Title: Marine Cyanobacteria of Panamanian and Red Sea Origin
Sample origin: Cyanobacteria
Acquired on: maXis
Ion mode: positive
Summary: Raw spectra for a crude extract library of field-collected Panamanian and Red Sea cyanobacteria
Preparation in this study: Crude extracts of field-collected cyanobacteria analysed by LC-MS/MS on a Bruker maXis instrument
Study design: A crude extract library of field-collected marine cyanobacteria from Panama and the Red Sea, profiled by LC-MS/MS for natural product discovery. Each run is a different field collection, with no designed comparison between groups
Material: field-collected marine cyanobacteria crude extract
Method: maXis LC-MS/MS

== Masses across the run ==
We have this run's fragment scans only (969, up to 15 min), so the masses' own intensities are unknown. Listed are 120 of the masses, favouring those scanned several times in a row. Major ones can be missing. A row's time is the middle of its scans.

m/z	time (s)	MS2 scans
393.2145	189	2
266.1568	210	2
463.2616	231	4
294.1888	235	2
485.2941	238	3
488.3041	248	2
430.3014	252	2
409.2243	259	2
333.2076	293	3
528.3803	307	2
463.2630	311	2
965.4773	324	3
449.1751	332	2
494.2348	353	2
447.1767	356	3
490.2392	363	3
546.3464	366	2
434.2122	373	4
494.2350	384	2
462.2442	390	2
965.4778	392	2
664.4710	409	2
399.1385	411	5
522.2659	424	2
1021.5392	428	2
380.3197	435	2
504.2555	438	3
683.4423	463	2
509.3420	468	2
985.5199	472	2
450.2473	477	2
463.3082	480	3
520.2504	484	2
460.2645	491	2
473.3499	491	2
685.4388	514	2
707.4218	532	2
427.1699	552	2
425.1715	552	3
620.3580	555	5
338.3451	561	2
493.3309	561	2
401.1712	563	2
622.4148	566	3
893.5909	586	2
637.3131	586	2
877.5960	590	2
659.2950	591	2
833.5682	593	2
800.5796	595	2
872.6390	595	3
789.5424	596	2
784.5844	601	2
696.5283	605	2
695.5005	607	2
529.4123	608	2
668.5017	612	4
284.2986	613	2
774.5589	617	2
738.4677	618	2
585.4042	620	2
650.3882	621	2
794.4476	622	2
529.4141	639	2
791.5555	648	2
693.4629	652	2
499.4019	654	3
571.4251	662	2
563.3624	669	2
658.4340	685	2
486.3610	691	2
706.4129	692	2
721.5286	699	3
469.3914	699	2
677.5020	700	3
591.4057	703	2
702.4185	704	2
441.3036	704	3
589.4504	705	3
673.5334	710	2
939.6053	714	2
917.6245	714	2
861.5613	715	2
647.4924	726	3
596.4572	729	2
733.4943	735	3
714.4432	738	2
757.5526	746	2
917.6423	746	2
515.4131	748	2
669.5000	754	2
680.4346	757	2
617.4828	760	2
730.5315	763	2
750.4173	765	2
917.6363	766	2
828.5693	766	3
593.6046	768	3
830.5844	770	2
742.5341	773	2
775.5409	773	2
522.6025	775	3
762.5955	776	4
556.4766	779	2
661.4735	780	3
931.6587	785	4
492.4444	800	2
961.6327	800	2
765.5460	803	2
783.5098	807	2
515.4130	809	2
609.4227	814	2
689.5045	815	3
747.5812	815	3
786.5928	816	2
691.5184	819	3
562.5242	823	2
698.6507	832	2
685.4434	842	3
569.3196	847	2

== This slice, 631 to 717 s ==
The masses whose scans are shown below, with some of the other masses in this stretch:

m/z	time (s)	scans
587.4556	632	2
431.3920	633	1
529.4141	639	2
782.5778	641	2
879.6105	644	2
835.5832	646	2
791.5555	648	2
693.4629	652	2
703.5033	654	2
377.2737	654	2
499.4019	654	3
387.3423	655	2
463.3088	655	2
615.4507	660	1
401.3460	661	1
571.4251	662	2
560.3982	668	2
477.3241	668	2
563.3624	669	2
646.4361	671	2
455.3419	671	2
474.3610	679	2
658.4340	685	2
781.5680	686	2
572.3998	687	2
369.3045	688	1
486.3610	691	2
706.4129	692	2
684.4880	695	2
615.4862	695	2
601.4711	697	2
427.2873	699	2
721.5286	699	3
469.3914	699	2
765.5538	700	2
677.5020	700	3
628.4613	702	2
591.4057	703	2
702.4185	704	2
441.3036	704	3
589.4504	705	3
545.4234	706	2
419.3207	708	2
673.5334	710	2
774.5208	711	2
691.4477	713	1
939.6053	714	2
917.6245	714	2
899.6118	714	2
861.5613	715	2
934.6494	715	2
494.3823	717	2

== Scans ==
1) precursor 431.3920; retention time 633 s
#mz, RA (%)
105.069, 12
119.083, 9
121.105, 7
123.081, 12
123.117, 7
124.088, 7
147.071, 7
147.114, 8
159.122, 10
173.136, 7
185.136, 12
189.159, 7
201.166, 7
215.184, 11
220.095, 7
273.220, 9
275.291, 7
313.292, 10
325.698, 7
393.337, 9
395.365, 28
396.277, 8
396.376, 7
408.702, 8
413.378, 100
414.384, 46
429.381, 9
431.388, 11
Neutral losses: H2O to 413.378. Fragment formulas: 413.378 C29H49O+, 395.365 C29H47+. Best ion formula, uncertain: C29H51O2+.

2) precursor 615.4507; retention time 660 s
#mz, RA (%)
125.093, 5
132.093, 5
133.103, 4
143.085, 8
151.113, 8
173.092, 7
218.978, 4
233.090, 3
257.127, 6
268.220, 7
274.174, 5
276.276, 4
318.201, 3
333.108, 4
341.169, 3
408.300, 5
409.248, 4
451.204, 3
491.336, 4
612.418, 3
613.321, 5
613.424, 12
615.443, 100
Likely siloxane background ion. A better scan would help confirm this.

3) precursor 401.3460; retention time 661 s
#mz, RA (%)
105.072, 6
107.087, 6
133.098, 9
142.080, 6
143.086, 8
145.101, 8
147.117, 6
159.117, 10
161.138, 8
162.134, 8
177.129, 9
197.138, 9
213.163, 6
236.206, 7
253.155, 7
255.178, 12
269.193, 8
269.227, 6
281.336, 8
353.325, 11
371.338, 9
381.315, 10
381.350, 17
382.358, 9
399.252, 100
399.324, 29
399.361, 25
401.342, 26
Best ion formula, uncertain: C27H45O2+. A better scan would help confirm this. Much of the strong signal is not assigned to this ion.

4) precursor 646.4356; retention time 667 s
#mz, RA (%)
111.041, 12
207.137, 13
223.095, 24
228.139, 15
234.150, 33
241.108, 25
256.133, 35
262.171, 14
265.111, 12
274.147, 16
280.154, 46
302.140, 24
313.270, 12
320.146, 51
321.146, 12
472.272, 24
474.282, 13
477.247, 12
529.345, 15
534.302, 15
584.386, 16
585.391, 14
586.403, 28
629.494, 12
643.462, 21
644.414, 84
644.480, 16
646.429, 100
Best ion formula, uncertain: C35H61NNaO8+. A better scan would help confirm this.

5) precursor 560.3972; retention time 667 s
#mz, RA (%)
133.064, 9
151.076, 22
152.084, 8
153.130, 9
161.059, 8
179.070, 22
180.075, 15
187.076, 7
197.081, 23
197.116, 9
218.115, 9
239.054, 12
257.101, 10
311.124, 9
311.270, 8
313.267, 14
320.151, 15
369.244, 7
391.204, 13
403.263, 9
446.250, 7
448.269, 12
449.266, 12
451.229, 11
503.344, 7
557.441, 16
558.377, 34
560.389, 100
Best ion formula, uncertain: C31H55NNaO6+. A better scan would help confirm this.

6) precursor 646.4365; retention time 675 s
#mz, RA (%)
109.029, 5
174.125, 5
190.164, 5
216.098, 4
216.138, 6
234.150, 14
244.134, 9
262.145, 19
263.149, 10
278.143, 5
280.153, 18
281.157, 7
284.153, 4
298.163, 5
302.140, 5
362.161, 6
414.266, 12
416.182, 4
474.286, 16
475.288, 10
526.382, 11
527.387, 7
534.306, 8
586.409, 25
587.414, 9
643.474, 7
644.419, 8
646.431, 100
Best ion formula, uncertain: C35H61NNaO8+. A better scan would help confirm this.

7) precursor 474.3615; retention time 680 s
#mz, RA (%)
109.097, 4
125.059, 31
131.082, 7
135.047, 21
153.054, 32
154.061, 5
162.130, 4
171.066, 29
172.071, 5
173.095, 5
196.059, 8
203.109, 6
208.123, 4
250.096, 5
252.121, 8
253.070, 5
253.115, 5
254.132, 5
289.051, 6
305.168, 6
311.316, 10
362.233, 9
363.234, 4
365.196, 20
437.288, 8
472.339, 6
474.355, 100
Best ion formula, uncertain: C29H48NO4+. A better scan would help confirm this.

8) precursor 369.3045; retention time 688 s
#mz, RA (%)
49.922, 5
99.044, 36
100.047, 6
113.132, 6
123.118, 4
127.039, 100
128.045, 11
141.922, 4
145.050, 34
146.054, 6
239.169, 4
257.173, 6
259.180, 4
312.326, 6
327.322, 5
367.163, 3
Assigned product ions: 257.173 C14H25O4+, 145.050 C6H9O4+, 127.039 C6H7O3+, 113.132 C8H17+, 99.044 C5H7O2+. Likely formula C22H40O4 ([M+H]+, ion C22H41O4+).

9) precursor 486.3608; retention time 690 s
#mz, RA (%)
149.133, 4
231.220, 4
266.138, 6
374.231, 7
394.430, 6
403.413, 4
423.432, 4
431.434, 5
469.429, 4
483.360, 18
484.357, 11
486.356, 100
Best ion formula, uncertain: C28H49NNaO4+. Another ion of the same compound would help confirm this.

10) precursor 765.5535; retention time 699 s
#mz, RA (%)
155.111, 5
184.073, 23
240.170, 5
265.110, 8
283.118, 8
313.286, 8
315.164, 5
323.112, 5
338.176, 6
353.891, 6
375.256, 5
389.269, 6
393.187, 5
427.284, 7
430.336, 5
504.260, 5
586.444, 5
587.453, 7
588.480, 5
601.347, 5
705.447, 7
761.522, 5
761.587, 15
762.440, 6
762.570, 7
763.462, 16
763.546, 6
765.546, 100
Fragment formulas: 240.170 C10H27NO3P+, 184.073 C5H15NO4P+. A weak lead: SM 38:6;O3, C43H78N2O7P, [M]+.

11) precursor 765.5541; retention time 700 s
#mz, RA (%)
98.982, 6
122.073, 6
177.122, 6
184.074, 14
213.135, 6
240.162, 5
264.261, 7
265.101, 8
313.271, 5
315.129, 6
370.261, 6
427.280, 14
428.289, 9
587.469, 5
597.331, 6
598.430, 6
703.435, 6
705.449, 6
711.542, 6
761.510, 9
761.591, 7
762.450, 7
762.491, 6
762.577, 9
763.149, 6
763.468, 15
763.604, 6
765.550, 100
Assigned product ions: 598.430 C33H61NO6P+, 213.135 C7H22N2O3P+, 177.122 C7H17N2O3+. Best ion formula, uncertain: C43H78N2O7P+.

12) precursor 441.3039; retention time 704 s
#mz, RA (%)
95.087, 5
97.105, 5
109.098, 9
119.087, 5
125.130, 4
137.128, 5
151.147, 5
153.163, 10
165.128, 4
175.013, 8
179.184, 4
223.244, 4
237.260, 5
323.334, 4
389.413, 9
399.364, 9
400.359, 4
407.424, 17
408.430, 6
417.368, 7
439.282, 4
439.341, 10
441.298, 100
Likely siloxane background ion. A better scan would help confirm this.

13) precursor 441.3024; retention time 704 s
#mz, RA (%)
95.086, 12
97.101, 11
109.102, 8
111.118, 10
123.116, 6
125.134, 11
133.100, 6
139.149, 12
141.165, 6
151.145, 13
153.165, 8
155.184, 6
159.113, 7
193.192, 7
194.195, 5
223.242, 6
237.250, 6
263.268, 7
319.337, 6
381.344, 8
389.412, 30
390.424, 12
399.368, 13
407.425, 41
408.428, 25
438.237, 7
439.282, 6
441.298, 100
Best ion formula, uncertain: C26H42NaO4+. Another ion of the same compound would help confirm this.

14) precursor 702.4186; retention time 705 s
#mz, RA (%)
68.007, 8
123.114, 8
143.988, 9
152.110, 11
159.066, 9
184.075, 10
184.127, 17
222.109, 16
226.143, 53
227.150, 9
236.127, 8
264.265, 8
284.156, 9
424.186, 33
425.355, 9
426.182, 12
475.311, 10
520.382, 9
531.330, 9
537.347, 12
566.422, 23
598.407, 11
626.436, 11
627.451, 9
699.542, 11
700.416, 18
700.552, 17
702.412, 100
Assigned ions: 598.407 C29H61NO9P+, 537.347 C30H49O8+, 226.143 C12H20NO3+. Best ion formula, uncertain: C32H65NO13P+.

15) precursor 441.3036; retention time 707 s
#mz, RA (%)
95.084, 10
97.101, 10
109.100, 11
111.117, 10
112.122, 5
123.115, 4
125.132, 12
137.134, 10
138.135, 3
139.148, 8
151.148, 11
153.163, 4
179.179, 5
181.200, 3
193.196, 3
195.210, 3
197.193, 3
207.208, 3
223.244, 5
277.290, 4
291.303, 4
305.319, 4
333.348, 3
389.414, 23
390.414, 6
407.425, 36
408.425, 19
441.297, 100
Likely siloxane background ion. A better scan would help confirm this.

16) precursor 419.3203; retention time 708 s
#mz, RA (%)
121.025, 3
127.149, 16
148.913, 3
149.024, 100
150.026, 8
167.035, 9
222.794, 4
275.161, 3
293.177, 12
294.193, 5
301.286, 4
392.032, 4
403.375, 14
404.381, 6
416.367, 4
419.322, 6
Assigned ions: 293.177 C17H25O4+, 167.035 C8H7O4+, 149.024 C8H5O3+, 127.149 C9H19+. Likely formula C26H42O4 ([M+H]+, ion C26H43O4+).
Possible structures for C26H42O4 [M+H]+ (probability):
Diisononyl phthalate, CC(C)CCCCCCOC(=O)c1ccccc1C(=O)OCCCCCCC(C)C: 0.26
Bis(3,5,5-trimethylhexyl) phthalate, CC(CCOC(=O)c1ccccc1C(=O)OCCC(C)CC(C)(C)C)CC(C)(C)C: 0.11
Di(2,6-dimethyl-4-heptyl) phthalate, CC(C)CC(CC(C)C)OC(=O)c1ccccc1C(=O)OC(CC(C)C)CC(C)C: 0.09
bis(2,6-dimethylheptan-2-yl) benzene-1,2-dicarboxylate, CC(C)CCCC(C)(C)OC(=O)c1ccccc1C(=O)OC(C)(C)CCCC(C)C: 0.04
bis(7-methyloctan-2-yl) benzene-1,2-dicarboxylate, CC(C)CCCCC(C)OC(=O)c1ccccc1C(=O)OC(C)CCCCC(C)C: 0.03
none of these: 0.47

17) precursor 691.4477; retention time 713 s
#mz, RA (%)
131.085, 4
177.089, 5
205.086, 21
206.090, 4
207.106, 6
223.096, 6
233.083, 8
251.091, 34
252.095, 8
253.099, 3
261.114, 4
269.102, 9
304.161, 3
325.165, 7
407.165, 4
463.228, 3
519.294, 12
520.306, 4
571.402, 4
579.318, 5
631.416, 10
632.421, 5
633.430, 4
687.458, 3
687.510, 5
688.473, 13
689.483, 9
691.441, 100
Peaks explained: 579.318 C29H48NaO10+, 519.294 C27H44NaO8+, 407.165 C19H28NaO8+, 261.114 C15H17O4+, 233.083 C13H13O4+, 177.089 C9H14NaO2+. Best ion formula, uncertain: C37H64NaO10+.

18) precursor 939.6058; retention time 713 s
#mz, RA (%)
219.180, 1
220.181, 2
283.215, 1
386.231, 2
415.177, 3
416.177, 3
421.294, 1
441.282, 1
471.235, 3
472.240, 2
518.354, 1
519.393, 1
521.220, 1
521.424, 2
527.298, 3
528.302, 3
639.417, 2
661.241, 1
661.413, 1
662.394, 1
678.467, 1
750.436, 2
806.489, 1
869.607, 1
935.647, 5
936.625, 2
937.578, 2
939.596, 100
Likely formula C56H84O10 ([M+Na]+, ion C56H84NaO10+). A better scan would help confirm this.
Possible structures for C56H84O10 [M+Na]+ (probability):
CC(C)(C)c1cc(CCC(=O)OCC(CO)(COC(=O)CCc2cc(C(C)(C)C)c(O)c(C(C)(C)C)c2)COC(=O)CCc2cc(C(C)(C)C)c(O)c(C(C)(C)C)c2)cc(C(C)(C)C)c1O: 0.31
COCC(COC(=O)CCc1cc(C(C)C)c(O)c(C(C)(C)C)c1)(COC(=O)CCc1cc(C(C)(C)C)c(O)c(C(C)(C)C)c1)COC(=O)CCc1cc(C(C)(C)C)c(O)c(C(C)(C)C)c1: 0.05
none of these: 0.64

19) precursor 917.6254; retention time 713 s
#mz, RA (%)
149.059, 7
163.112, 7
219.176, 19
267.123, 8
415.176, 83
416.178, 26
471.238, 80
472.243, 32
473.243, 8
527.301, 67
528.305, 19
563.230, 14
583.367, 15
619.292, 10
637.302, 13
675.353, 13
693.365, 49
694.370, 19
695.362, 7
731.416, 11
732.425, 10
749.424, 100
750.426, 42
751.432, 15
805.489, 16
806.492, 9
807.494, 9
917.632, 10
Appears at about the same time as scan 18, and the two masses fit one molecule, C56H84O10, as [M+Na]+ there and [M+H]+ here. Assigned ions: 749.424 C44H61O10+, 693.365 C40H53O10+, 527.301 C31H43O7+, 471.238 C27H35O7+, 415.176 C23H27O7+, 219.176 C15H23O+. [M+H]+ of C56H84O10; best candidate, uncertain: CC(C)(C)c1cc(CCC(=O)OCC(CO)(COC(=O)CCc2cc(C(C)(C)C)c(O)c(C(C)(C)C)c2)COC(=O)CCc2cc(C(C)(C)C)c(O)c(C(C)(C)C)c2)cc(C(C)(C)C)c1O.
Possible structures for C56H84O10 [M+H]+ (probability):
CC(C)(C)c1cc(CCC(=O)OCC(CO)(COC(=O)CCc2cc(C(C)(C)C)c(O)c(C(C)(C)C)c2)COC(=O)CCc2cc(C(C)(C)C)c(O)c(C(C)(C)C)c2)cc(C(C)(C)C)c1O: 0.57
none of these: 0.43

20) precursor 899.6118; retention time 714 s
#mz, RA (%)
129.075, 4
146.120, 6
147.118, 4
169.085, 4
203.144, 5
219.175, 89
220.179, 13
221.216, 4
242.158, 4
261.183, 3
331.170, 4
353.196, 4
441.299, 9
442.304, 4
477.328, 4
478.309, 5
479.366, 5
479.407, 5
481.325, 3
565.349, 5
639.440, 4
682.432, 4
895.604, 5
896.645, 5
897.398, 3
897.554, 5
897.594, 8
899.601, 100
Best ion formula, uncertain: C56H83O9+. Another ion of the same compound would help confirm this.

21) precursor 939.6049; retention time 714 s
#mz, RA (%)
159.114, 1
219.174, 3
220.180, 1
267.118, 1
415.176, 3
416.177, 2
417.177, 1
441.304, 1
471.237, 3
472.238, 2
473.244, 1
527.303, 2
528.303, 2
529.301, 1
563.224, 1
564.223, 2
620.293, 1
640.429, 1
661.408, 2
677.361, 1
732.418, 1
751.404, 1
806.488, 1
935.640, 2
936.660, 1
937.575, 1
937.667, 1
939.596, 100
Appears at about the same time as scan 19, and the two masses fit one molecule, C56H84O10, as [M+H]+ there and [M+Na]+ here. The ion is then C56H84NaO10+.
Possible structures for C56H84O10 [M+Na]+ (probability):
CC(C)(C)c1cc(CCC(=O)OCC(CO)(COC(=O)CCc2cc(C(C)(C)C)c(O)c(C(C)(C)C)c2)COC(=O)CCc2cc(C(C)(C)C)c(O)c(C(C)(C)C)c2)cc(C(C)(C)C)c1O: 0.31
COCC(COC(=O)CCc1cc(C(C)C)c(O)c(C(C)(C)C)c1)(COC(=O)CCc1cc(C(C)(C)C)c(O)c(C(C)(C)C)c1)COC(=O)CCc1cc(C(C)(C)C)c(O)c(C(C)(C)C)c1: 0.05
none of these: 0.64

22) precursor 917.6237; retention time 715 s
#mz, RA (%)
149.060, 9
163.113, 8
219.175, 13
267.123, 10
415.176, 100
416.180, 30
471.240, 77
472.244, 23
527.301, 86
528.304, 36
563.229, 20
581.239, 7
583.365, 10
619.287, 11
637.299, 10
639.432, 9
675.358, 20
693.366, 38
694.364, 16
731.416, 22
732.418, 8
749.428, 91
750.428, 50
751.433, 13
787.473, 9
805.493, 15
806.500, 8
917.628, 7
Appears at about the same time as scan 18, and the two masses fit one molecule, C56H84O10, as [M+Na]+ there and [M+H]+ here. Peaks explained: 749.428 C44H61O10+, 731.416 C44H59O9+, 693.366 C40H53O10+, 527.301 C31H43O7+, 471.240 C27H35O7+, 415.176 C23H27O7+. [M+H]+ of C56H84O10; best candidate, uncertain: CC(C)(C)c1cc(CCC(=O)OCC(CO)(COC(=O)CCc2cc(C(C)(C)C)c(O)c(C(C)(C)C)c2)COC(=O)CCc2cc(C(C)(C)C)c(O)c(C(C)(C)C)c2)cc(C(C)(C)C)c1O.
Possible structures for C56H84O10 [M+H]+ (probability):
CC(C)(C)c1cc(CCC(=O)OCC(CO)(COC(=O)CCc2cc(C(C)(C)C)c(O)c(C(C)(C)C)c2)COC(=O)CCc2cc(C(C)(C)C)c(O)c(C(C)(C)C)c2)cc(C(C)(C)C)c1O: 0.57
none of these: 0.43

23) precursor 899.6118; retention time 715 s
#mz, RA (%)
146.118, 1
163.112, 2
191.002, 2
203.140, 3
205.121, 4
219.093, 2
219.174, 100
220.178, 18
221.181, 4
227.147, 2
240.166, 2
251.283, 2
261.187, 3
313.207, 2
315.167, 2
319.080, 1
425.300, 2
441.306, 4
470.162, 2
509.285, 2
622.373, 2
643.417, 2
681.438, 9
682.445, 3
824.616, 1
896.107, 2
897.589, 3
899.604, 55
Assigned ions: 681.438 C41H61O8+, 441.306 C21H45O9+, 219.174 C15H23O+. Best ion formula, uncertain: C56H83O9+.
Possible structures for C56H84O10 [M+H-H2O]+ (probability):
CC(C)(C)c1cc(CCC(=O)OCC(CO)(COC(=O)CCc2cc(C(C)(C)C)c(O)c(C(C)(C)C)c2)COC(=O)CCc2cc(C(C)(C)C)c(O)c(C(C)(C)C)c2)cc(C(C)(C)C)c1O: 0.32
none of these: 0.68

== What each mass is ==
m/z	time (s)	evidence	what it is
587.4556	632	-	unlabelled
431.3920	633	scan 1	tentatively C29H51O2+
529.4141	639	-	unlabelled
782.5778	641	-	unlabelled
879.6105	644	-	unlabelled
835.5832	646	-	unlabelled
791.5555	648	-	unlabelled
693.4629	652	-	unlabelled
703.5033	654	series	probably a PEG-type polymer or detergent, one of a series 44.026 Da apart in neutral mass
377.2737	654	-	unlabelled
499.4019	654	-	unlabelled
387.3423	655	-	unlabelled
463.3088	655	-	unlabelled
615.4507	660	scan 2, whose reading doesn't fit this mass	probably a PEG-type polymer or detergent, one of a series 44.026 Da apart in neutral mass
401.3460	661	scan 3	tentatively C27H45O2+ (the spectrum may be mixed)
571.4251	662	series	probably a PEG-type polymer or detergent, one of a series 44.026 Da apart in neutral mass
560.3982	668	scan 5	tentatively C31H55NNaO6+
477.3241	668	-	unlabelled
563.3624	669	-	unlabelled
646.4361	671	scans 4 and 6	tentatively C35H61NNaO8+
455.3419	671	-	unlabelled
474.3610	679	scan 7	tentatively C29H48NO4+
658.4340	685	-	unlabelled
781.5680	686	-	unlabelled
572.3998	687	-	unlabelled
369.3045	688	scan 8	probably C22H40O4 [M+H]+
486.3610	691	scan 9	tentatively C28H49NNaO4+
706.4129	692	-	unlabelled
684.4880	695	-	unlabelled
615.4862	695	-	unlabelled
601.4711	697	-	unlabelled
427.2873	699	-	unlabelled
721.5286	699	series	probably a PEG-type polymer or detergent, one of a series 44.026 Da apart in neutral mass
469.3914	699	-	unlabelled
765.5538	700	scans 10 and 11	tentatively SM 38:6;O3, C43H78N2O7P [M]+
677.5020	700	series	probably a PEG-type polymer or detergent, one of a series 44.026 Da apart in neutral mass
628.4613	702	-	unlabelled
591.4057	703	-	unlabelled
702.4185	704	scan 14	tentatively C32H65NO13P+
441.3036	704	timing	probably [M+Na]+ of the molecule that gives 419.3207 (C26H42O4)
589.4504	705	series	probably a PEG-type polymer or detergent, one of a series 44.026 Da apart in neutral mass
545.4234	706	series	probably a PEG-type polymer or detergent, one of a series 44.026 Da apart in neutral mass
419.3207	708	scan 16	probably C26H42O4 [M+H]+
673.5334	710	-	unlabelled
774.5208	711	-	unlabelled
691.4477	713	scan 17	tentatively C37H64NaO10+
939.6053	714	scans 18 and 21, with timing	probably [M+Na]+ of the molecule that gives 917.6245 (C56H84O10), usually a lab contaminant
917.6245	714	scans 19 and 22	tentatively CC(C)(C)c1cc(CCC(=O)OCC(CO)(COC(=O)CCc2cc(C(C)(C)C)c(O)c(C(C)(C)C)c2)COC(=O)CCc2cc(C(C)(C)C)c(O)c(C(C)(C)C)c2)cc(C(C)(C)C)c1O, C56H84O10 [M+H]+, usually a lab contaminant
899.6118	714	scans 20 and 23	tentatively C56H83O9+
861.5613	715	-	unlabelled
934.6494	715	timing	probably [M+NH4]+ of the molecule that gives 917.6245 (C56H84O10), usually a lab contaminant
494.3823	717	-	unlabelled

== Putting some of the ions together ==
- At 708 s, 2 masses probably come from one molecule, C26H42O4: 419.3207 [M+H]+ and 441.3036 [M+Na]+.
- At 714 s, 3 masses probably come from one molecule, tentatively CC(C)(C)c1cc(CCC(=O)OCC(CO)(COC(=O)CCc2cc(C(C)(C)C)c(O)c(C(C)(C)C)c2)COC(=O)CCc2cc(C(C)(C)C)c(O)c(C(C)(C)C)c2)cc(C(C)(C)C)c1O (C56H84O10), usually a lab contaminant: 917.6245 [M+H]+, 939.6053 [M+Na]+ and 934.6494 [M+NH4]+.